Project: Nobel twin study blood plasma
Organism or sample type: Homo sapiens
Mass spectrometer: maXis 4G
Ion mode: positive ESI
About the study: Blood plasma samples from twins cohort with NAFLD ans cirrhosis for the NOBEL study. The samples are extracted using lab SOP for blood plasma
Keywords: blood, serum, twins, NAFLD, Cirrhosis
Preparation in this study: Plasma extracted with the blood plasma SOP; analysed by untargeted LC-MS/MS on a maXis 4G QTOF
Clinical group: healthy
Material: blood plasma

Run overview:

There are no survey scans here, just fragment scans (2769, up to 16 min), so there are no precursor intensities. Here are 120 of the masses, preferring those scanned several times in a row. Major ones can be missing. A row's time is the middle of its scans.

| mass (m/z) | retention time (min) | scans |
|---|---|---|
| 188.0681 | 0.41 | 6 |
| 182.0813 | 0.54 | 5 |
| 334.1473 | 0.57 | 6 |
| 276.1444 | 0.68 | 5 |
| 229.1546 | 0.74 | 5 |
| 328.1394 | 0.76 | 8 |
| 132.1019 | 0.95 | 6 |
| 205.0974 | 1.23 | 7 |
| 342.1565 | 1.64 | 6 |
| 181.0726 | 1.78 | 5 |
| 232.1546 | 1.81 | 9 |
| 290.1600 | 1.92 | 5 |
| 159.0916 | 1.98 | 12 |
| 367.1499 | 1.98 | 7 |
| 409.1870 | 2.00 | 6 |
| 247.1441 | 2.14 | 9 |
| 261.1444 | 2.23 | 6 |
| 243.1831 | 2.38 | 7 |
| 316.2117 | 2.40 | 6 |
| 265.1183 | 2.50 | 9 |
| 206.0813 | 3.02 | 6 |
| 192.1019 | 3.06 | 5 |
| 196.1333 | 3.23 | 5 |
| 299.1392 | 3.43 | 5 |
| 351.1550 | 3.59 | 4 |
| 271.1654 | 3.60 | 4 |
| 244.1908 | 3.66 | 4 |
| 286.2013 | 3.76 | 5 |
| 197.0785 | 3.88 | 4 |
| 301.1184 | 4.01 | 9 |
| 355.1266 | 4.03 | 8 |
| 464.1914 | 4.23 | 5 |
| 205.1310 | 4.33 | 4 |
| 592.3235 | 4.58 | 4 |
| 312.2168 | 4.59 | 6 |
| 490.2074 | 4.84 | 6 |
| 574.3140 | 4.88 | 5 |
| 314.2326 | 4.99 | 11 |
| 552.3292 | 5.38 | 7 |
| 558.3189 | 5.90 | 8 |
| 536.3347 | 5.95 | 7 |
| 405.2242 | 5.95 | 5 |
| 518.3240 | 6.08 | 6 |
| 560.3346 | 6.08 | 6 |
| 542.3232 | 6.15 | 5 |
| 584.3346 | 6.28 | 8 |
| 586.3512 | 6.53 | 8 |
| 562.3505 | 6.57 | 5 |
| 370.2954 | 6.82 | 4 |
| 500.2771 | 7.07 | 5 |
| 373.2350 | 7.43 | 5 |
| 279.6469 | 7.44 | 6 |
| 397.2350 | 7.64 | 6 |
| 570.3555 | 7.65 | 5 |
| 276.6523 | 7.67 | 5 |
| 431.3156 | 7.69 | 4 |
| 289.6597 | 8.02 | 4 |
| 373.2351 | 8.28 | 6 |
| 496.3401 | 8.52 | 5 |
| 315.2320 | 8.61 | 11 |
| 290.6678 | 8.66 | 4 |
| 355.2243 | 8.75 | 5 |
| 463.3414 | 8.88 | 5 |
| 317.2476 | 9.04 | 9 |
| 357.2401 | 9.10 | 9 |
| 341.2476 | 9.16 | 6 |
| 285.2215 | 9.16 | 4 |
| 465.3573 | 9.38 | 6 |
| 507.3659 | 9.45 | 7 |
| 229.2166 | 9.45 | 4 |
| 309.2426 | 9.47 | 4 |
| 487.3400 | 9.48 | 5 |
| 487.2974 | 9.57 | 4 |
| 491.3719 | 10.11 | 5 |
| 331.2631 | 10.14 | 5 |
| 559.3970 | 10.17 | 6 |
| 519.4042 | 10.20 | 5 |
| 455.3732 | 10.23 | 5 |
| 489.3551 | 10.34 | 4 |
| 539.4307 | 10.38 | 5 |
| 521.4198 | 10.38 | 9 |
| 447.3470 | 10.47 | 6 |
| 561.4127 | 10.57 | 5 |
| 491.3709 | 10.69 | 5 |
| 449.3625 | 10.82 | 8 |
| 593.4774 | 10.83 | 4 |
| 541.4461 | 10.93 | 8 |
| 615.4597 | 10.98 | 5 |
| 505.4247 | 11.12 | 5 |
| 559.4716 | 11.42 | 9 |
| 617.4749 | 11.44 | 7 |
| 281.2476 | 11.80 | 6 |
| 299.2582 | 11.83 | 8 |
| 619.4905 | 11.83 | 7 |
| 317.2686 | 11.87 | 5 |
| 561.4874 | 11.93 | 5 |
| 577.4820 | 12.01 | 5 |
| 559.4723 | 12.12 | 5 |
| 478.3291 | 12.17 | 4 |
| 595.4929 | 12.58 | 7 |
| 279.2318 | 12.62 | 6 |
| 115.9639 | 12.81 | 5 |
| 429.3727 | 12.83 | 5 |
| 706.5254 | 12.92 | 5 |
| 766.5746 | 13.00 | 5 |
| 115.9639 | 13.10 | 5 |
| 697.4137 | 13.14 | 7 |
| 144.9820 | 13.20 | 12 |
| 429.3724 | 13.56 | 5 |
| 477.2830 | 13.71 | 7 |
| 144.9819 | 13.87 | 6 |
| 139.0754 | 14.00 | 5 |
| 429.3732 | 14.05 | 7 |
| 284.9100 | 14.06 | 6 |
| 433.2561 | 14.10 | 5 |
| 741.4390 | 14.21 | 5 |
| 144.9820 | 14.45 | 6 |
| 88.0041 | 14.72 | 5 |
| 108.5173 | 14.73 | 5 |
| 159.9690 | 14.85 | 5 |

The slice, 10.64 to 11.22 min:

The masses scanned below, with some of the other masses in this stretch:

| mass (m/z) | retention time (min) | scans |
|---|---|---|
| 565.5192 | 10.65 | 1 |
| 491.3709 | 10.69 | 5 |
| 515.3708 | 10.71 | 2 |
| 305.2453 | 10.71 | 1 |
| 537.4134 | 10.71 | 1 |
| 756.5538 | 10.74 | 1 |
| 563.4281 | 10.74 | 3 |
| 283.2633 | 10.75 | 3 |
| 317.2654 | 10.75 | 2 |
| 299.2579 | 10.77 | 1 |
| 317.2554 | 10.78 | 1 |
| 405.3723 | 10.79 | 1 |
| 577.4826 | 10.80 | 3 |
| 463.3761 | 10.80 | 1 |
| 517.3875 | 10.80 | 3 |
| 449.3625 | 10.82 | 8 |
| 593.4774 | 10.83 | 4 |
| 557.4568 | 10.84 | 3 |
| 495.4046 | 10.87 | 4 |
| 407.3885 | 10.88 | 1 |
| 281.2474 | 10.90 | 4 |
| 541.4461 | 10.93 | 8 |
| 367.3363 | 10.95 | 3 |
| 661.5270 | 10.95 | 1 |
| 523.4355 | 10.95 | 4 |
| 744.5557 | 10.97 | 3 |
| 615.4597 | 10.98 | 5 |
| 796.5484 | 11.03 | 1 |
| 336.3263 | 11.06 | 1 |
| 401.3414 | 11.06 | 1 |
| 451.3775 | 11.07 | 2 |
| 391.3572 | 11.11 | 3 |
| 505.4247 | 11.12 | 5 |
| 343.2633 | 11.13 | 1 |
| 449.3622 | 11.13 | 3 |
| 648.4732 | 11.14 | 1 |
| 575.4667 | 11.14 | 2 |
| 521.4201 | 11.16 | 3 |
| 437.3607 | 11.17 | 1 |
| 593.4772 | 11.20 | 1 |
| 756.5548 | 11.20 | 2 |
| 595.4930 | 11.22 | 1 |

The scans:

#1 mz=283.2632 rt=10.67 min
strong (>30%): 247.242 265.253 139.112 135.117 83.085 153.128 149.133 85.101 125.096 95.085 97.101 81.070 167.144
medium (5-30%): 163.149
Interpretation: Ion formula C18H35O2+; adduct and structure open. (p = 1.00).
Peak assignments:
- m/z 81.070 C6H9+
- m/z 83.085 C6H11+
- m/z 85.101 C6H13+
- m/z 95.085 C7H11+
- m/z 97.101 C7H13+
- m/z 125.096 C8H13O+
- m/z 135.117 C10H15+
- m/z 139.112 C9H15O+
- m/z 149.133 C11H17+
- m/z 153.128 C10H17O+
- m/z 167.144 C11H19O+
- m/z 247.242 C18H31+ (loss of 2 H2O)
- m/z 265.253 C18H33O+ (loss of H2O)

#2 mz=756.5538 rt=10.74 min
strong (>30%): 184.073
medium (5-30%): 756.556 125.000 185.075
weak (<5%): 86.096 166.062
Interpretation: Lipid: PC 34:3 (C42H78NO8P, [M+H]+).
Peak assignments:
- m/z 125.000 C2H6O4P+
- m/z 184.073 C5H15NO4P+
- m/z 756.556 C42H79NO8P+ precursor

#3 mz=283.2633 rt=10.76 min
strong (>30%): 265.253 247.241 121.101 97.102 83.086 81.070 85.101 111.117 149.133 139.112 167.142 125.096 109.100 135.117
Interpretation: Ion formula C18H35O2+; adduct and structure open. (p = 1.00).
Peak assignments:
- m/z 81.070 C6H9+
- m/z 83.086 C6H11+
- m/z 85.101 C6H13+
- m/z 97.102 C7H13+
- m/z 111.117 C8H15+
- m/z 121.101 C9H13+
- m/z 125.096 C8H13O+
- m/z 135.117 C10H15+
- m/z 139.112 C9H15O+
- m/z 149.133 C11H17+
- m/z 265.253 C18H33O+ (loss of H2O)

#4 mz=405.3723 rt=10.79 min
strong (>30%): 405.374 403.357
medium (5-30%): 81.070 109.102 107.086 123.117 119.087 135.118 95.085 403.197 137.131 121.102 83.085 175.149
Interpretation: Ion formula probably C27H49O2+.

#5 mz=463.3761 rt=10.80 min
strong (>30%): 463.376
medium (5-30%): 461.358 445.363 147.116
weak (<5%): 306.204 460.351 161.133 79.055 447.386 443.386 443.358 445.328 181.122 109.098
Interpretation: Ion formula probably C29H51O4+. This scan alone may not settle the call.

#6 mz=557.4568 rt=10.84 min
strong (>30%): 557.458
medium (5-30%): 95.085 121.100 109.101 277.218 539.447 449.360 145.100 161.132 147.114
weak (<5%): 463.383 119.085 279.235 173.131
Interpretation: Ion formula C36H61O4+; adduct and structure open. (p = 0.93).
Peak assignments:
- m/z 95.085 C7H11+
- m/z 109.101 C8H13+
- m/z 119.085 C9H11+
- m/z 121.100 C9H13+
- m/z 145.100 C11H13+
- m/z 161.132 C12H17+
- m/z 173.131 C13H17+
- m/z 539.447 C36H59O3+ (loss of H2O)
- m/z 557.458 C36H61O4+ precursor

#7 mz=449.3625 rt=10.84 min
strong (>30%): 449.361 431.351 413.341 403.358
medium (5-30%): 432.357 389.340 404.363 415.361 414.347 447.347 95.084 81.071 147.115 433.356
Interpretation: Ion formula C28H49O4+; adduct and structure open. May be an in-source fragment. (p = 0.99).
Peak assignments:
- m/z 389.340 C26H45O2+ (loss of C2H4O2)
- m/z 403.358 C27H47O2+ (loss of CH2O2)
- m/z 413.341 C28H45O2+ (loss of 2 H2O)
- m/z 431.351 C28H47O3+ (loss of H2O)
- m/z 449.361 C28H49O4+ precursor

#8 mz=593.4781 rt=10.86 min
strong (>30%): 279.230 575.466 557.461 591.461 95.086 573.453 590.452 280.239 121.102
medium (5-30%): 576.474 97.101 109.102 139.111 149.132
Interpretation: Ion formula C36H65O6+; adduct and structure open. (p = 0.96).
Peak assignments:
- m/z 95.086 C7H11+
- m/z 97.101 C7H13+
- m/z 109.102 C8H13+
- m/z 139.111 C9H15O+
- m/z 149.132 C11H17+
- m/z 279.230 C18H31O2+
- m/z 575.466 C36H63O5+ (loss of H2O)
- m/z 576.474 C36H64O5+•

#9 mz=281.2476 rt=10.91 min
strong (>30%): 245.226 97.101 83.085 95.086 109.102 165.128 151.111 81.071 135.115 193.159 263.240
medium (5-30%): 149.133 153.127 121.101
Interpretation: Ion formula C18H33O2+; adduct and structure open. (p = 1.00).
Peak assignments:
- m/z 81.071 C6H9+
- m/z 83.085 C6H11+
- m/z 95.086 C7H11+
- m/z 97.101 C7H13+
- m/z 121.101 C9H13+
- m/z 149.133 C11H17+
- m/z 151.111 C10H15O+
- m/z 153.127 C10H17O+
- m/z 165.128 C11H17O+
- m/z 193.159 C13H21O+ (loss of C5H12O)
- m/z 245.226 C18H29+ (loss of 2 H2O)

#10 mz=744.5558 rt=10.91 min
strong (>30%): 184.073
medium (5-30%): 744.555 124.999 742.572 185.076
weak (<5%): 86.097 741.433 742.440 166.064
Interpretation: Ion formula C41H79NO8P+; adduct and structure open. (p = 1.00). Class: Glycerophospholipids.
Peak assignments:
- m/z 86.097 C5H12N+
- m/z 124.999 C2H6O4P+
- m/z 184.073 C5H15NO4P+
- m/z 744.555 C41H79NO8P+ precursor

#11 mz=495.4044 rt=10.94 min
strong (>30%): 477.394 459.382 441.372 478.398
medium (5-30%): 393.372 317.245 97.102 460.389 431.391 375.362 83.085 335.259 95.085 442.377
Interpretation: Ion formula C30H55O5+; adduct and structure open. (p = 0.98).
Peak assignments:
- m/z 83.085 C6H11+
- m/z 95.085 C7H11+
- m/z 375.362 C26H47O+
- m/z 393.372 C26H49O2+
- m/z 441.372 C30H49O2+ (loss of 3 H2O)
- m/z 459.382 C30H51O3+ (loss of 2 H2O)
- m/z 477.394 C30H53O4+ (loss of H2O)

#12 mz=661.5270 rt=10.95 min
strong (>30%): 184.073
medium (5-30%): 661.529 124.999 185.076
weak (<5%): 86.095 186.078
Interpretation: Lipid: SM 31:1;O2 (C36H73N2O6P, [M+H]+).
Peak assignments:
- m/z 124.999 C2H6O4P+
- m/z 184.073 C5H15NO4P+
- m/z 661.529 C36H74N2O6P+ precursor

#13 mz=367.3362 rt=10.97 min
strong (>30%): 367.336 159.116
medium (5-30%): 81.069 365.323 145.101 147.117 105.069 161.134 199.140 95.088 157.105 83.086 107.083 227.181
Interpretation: Tentatively cholest-5-ene-3beta,24-diol, CC(C)C(O)CCC(C)C1CCC2C3CC=C4CC(O)CCC4(C)C3CCC12C or a related isomer (C27H46O2, [M+H-2H2O]+).

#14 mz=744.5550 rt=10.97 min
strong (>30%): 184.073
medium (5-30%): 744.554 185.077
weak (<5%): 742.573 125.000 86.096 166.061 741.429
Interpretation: Ion formula C41H79NO8P+; adduct and structure open. (p = 1.00). Class: Glycerophospholipids.
Peak assignments:
- m/z 184.073 C5H15NO4P+
- m/z 744.554 C41H79NO8P+ precursor

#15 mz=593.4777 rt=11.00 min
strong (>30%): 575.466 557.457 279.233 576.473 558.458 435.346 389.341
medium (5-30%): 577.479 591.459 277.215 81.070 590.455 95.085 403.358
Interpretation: Ion formula C36H65O6+; adduct and structure open. (p = 0.95).
Peak assignments:
- m/z 81.070 C6H9+
- m/z 95.085 C7H11+
- m/z 277.215 C18H29O2+
- m/z 279.233 C18H31O2+
- m/z 389.341 C26H45O2+
- m/z 403.358 C27H47O2+
- m/z 435.346 C27H47O4+
- m/z 557.457 C36H61O4+ (loss of 2 H2O)
- m/z 575.466 C36H63O5+ (loss of H2O)
- m/z 576.473 C36H64O5+•

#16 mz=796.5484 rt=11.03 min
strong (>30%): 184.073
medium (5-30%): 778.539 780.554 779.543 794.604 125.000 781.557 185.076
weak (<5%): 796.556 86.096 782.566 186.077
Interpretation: Likely the lipid PC 36:5;O (C44H78NO9P, [M+H]+). (p = 0.86).
Peak assignments:
- m/z 125.000 C2H6O4P+
- m/z 184.073 C5H15NO4P+
- m/z 778.539 C44H77NO8P+ (loss of H2O)
- m/z 779.543 C44H78NO8P+•
- m/z 796.556 C44H79NO9P+ precursor

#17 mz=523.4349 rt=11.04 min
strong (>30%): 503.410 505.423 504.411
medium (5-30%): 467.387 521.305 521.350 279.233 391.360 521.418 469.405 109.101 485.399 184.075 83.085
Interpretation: Ion formula probably C32H59O5+. This scan alone may not settle the call.

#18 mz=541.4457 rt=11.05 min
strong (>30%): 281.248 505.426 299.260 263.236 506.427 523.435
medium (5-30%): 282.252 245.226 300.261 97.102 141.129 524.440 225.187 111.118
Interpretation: C32H61O6+; most likely C32H60O6 as [M+H]+. No structure assigned. (p = 0.76).
Peak assignments:
- m/z 97.102 C7H13+
- m/z 111.118 C8H15+
- m/z 245.226 C18H29+
- m/z 263.236 C18H31O+
- m/z 281.248 C18H33O2+
- m/z 505.426 C32H57O4+ (loss of 2 H2O)
- m/z 523.435 C32H59O5+ (loss of H2O)

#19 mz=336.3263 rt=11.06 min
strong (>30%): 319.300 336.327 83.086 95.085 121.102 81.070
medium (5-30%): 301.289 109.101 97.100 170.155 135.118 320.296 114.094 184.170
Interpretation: C22H42NO+; most likely C22H41NO as [M+H]+. No structure assigned. (p = 0.84).
Peak assignments:
- m/z 81.070 C6H9+
- m/z 83.086 C6H11+
- m/z 95.085 C7H11+
- m/z 97.100 C7H13+
- m/z 109.101 C8H13+
- m/z 121.102 C9H13+
- m/z 135.118 C10H15+
- m/z 170.155 C10H20NO+
- m/z 184.170 C11H22NO+
- m/z 301.289 C22H37+ (loss of H2O + NH3)
- m/z 319.300 C22H39O+ (loss of NH3)
- m/z 320.296 C21H38NO+ (loss of CH4)
- m/z 336.327 C22H42NO+ precursor

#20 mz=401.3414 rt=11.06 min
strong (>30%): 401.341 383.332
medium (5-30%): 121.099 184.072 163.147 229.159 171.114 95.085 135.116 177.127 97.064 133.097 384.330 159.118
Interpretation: Ion formula C27H45O2+; adduct and structure open.

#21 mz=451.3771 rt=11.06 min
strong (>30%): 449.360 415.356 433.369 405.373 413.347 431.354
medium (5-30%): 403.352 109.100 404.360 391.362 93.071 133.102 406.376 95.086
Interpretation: Ion formula probably C28H51O4+.

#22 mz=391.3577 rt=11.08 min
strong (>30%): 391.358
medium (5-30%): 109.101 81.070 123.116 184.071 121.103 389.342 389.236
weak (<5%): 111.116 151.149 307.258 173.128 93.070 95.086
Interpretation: By mass alone: 173.128 C8H17N2O2+, 111.116 C8H15+, 109.101 C8H13+, 93.070 C7H9+, 81.070 C6H9+.

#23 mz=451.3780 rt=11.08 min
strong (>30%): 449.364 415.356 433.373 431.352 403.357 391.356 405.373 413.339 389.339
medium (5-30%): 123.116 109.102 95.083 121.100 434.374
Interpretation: Ion formula C28H51O4+; adduct and structure open.

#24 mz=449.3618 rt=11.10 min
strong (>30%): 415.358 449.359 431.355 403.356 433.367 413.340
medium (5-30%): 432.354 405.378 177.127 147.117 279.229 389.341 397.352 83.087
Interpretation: Losses from the precursor: 2 H2O to 413.340, CH2O2 to 403.356, C2H4O2 to 389.341. By mass alone: 147.117 C11H15+.

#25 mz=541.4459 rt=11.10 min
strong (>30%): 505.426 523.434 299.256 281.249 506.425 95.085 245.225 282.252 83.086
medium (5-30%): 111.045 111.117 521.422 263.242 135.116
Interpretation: Ion formula probably C32H61O6+. This scan alone may not settle the call.

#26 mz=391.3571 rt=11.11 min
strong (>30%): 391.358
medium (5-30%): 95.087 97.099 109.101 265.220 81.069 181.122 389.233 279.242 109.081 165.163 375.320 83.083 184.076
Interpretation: By mass alone: 165.163 C12H21+, 109.101 C8H13+.

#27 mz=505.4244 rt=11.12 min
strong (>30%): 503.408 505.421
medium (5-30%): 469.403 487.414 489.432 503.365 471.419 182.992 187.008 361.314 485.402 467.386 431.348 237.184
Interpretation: Ranked ion formulas (unconfirmed): C32H57O4+ 0.92. If right, neutral C32H56O4, [M+H]+. Under C32H57O4+: assigned ions: 487.414 C32H55O3+, 469.403 C32H53O2+, 237.184 C15H25O2+. Losses from the precursor: H2O to 487.414, 2 H2O to 469.403.

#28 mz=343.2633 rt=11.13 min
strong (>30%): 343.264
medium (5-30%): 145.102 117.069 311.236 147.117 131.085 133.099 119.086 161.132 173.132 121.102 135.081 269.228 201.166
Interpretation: Ion formula C23H35O2+; adduct and structure open. This scan alone may not settle the call. (p = 0.95).
Peak assignments:
- m/z 117.069 C9H9+
- m/z 119.086 C9H11+
- m/z 121.102 C9H13+
- m/z 131.085 C10H11+
- m/z 135.081 C9H11O+
- m/z 147.117 C11H15+
- m/z 161.132 C12H17+
- m/z 173.132 C13H17+
- m/z 311.236 C22H31O+ (loss of CH4O)
- m/z 343.264 C23H35O2+ precursor

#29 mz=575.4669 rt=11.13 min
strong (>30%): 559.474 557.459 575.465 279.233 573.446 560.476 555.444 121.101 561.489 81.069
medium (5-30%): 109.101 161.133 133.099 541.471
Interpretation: Ion formula probably C36H63O5+.

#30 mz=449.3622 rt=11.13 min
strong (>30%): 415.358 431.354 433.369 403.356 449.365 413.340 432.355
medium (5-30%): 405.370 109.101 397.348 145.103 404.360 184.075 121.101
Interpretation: Ion formula C28H49O4+; adduct and structure open.

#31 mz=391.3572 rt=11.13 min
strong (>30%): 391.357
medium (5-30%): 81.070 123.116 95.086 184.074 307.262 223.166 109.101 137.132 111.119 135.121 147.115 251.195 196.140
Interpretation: By mass alone: 137.132 C10H17+, 109.101 C8H13+, 81.070 C6H9+.

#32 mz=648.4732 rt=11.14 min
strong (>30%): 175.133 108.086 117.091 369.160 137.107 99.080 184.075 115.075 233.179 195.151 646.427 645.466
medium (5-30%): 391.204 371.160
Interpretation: By mass alone: 137.107 C8H13N2+, 117.091 C6H13O2+, 115.075 C6H11O2+.

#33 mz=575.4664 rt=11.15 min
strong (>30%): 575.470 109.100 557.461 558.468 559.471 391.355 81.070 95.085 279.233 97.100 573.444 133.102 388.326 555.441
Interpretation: Ion formula probably C36H63O5+.

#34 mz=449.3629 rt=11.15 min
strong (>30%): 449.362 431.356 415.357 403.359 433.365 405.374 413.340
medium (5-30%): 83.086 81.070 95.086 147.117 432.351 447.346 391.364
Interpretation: Ion formula probably C28H49O4+.

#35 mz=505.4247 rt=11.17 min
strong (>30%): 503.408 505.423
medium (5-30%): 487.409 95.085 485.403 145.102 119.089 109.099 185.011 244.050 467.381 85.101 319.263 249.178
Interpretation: Ion formula probably C32H57O4+.

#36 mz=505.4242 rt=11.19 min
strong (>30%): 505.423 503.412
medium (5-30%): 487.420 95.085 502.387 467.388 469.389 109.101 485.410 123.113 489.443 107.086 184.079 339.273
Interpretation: Ion formula probably C32H57O4+. This scan alone may not settle the call.

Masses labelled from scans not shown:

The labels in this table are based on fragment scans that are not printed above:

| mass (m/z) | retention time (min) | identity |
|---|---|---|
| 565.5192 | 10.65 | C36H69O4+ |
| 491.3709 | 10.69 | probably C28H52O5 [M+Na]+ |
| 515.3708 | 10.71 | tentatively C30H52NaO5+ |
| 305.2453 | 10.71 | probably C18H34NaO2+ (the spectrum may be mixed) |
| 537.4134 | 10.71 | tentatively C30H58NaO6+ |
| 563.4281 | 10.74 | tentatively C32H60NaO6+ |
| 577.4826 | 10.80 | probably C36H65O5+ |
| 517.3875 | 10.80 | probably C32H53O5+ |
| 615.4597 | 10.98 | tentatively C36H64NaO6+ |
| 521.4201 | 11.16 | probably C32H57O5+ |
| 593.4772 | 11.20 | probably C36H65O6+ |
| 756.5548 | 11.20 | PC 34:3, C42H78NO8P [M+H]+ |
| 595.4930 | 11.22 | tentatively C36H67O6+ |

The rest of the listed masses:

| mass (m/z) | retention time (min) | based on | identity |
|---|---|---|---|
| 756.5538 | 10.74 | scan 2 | PC 34:3, C42H78NO8P [M+H]+ |
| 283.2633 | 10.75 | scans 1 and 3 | C18H35O2+ |
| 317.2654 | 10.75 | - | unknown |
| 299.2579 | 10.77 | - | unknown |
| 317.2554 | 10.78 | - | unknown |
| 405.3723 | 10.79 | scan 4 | tentatively C27H49O2+ |
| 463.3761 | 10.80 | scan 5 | tentatively C29H51O4+ |
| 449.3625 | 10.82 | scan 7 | C28H49O4+ |
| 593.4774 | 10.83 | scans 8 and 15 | C36H65O6+ |
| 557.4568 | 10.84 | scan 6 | C36H61O4+ |
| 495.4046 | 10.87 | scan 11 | C30H55O5+ |
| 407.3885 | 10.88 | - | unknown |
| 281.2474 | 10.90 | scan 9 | C18H33O2+ |
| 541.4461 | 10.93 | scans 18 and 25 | probably C32H60O6 [M+H]+ |
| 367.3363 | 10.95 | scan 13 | tentatively cholest-5-ene-3beta,24-diol or an isomer, C27H46O2 [M+H-2H2O]+ |
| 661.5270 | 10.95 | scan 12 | SM 31:1;O2, C36H73N2O6P [M+H]+ |
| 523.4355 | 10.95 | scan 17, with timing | probably [M+H-H2O]+ of the molecule that gives 541.4461 (C32H60O6) |
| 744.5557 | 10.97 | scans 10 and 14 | C41H79NO8P+ |
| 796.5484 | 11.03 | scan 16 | likely PC 36:5;O, C44H78NO9P [M+H]+ |
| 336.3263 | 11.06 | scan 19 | probably C22H41NO [M+H]+ |
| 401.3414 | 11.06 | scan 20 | probably C27H45O2+ |
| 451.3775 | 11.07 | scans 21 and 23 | tentatively C28H51O4+ |
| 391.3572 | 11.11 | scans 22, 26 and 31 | unknown |
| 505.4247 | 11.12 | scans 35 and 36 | tentatively C32H57O4+ |
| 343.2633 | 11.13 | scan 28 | probably C23H35O2+ |
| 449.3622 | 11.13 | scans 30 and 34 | probably C28H49O4+ |
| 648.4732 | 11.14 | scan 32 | unknown |
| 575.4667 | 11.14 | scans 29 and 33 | tentatively C36H63O5+ |
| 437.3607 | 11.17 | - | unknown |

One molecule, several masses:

- At 10.93 min, 2 masses probably come from one molecule, C32H60O6: 541.4461 [M+H]+ and 523.4355 [M+H-H2O]+.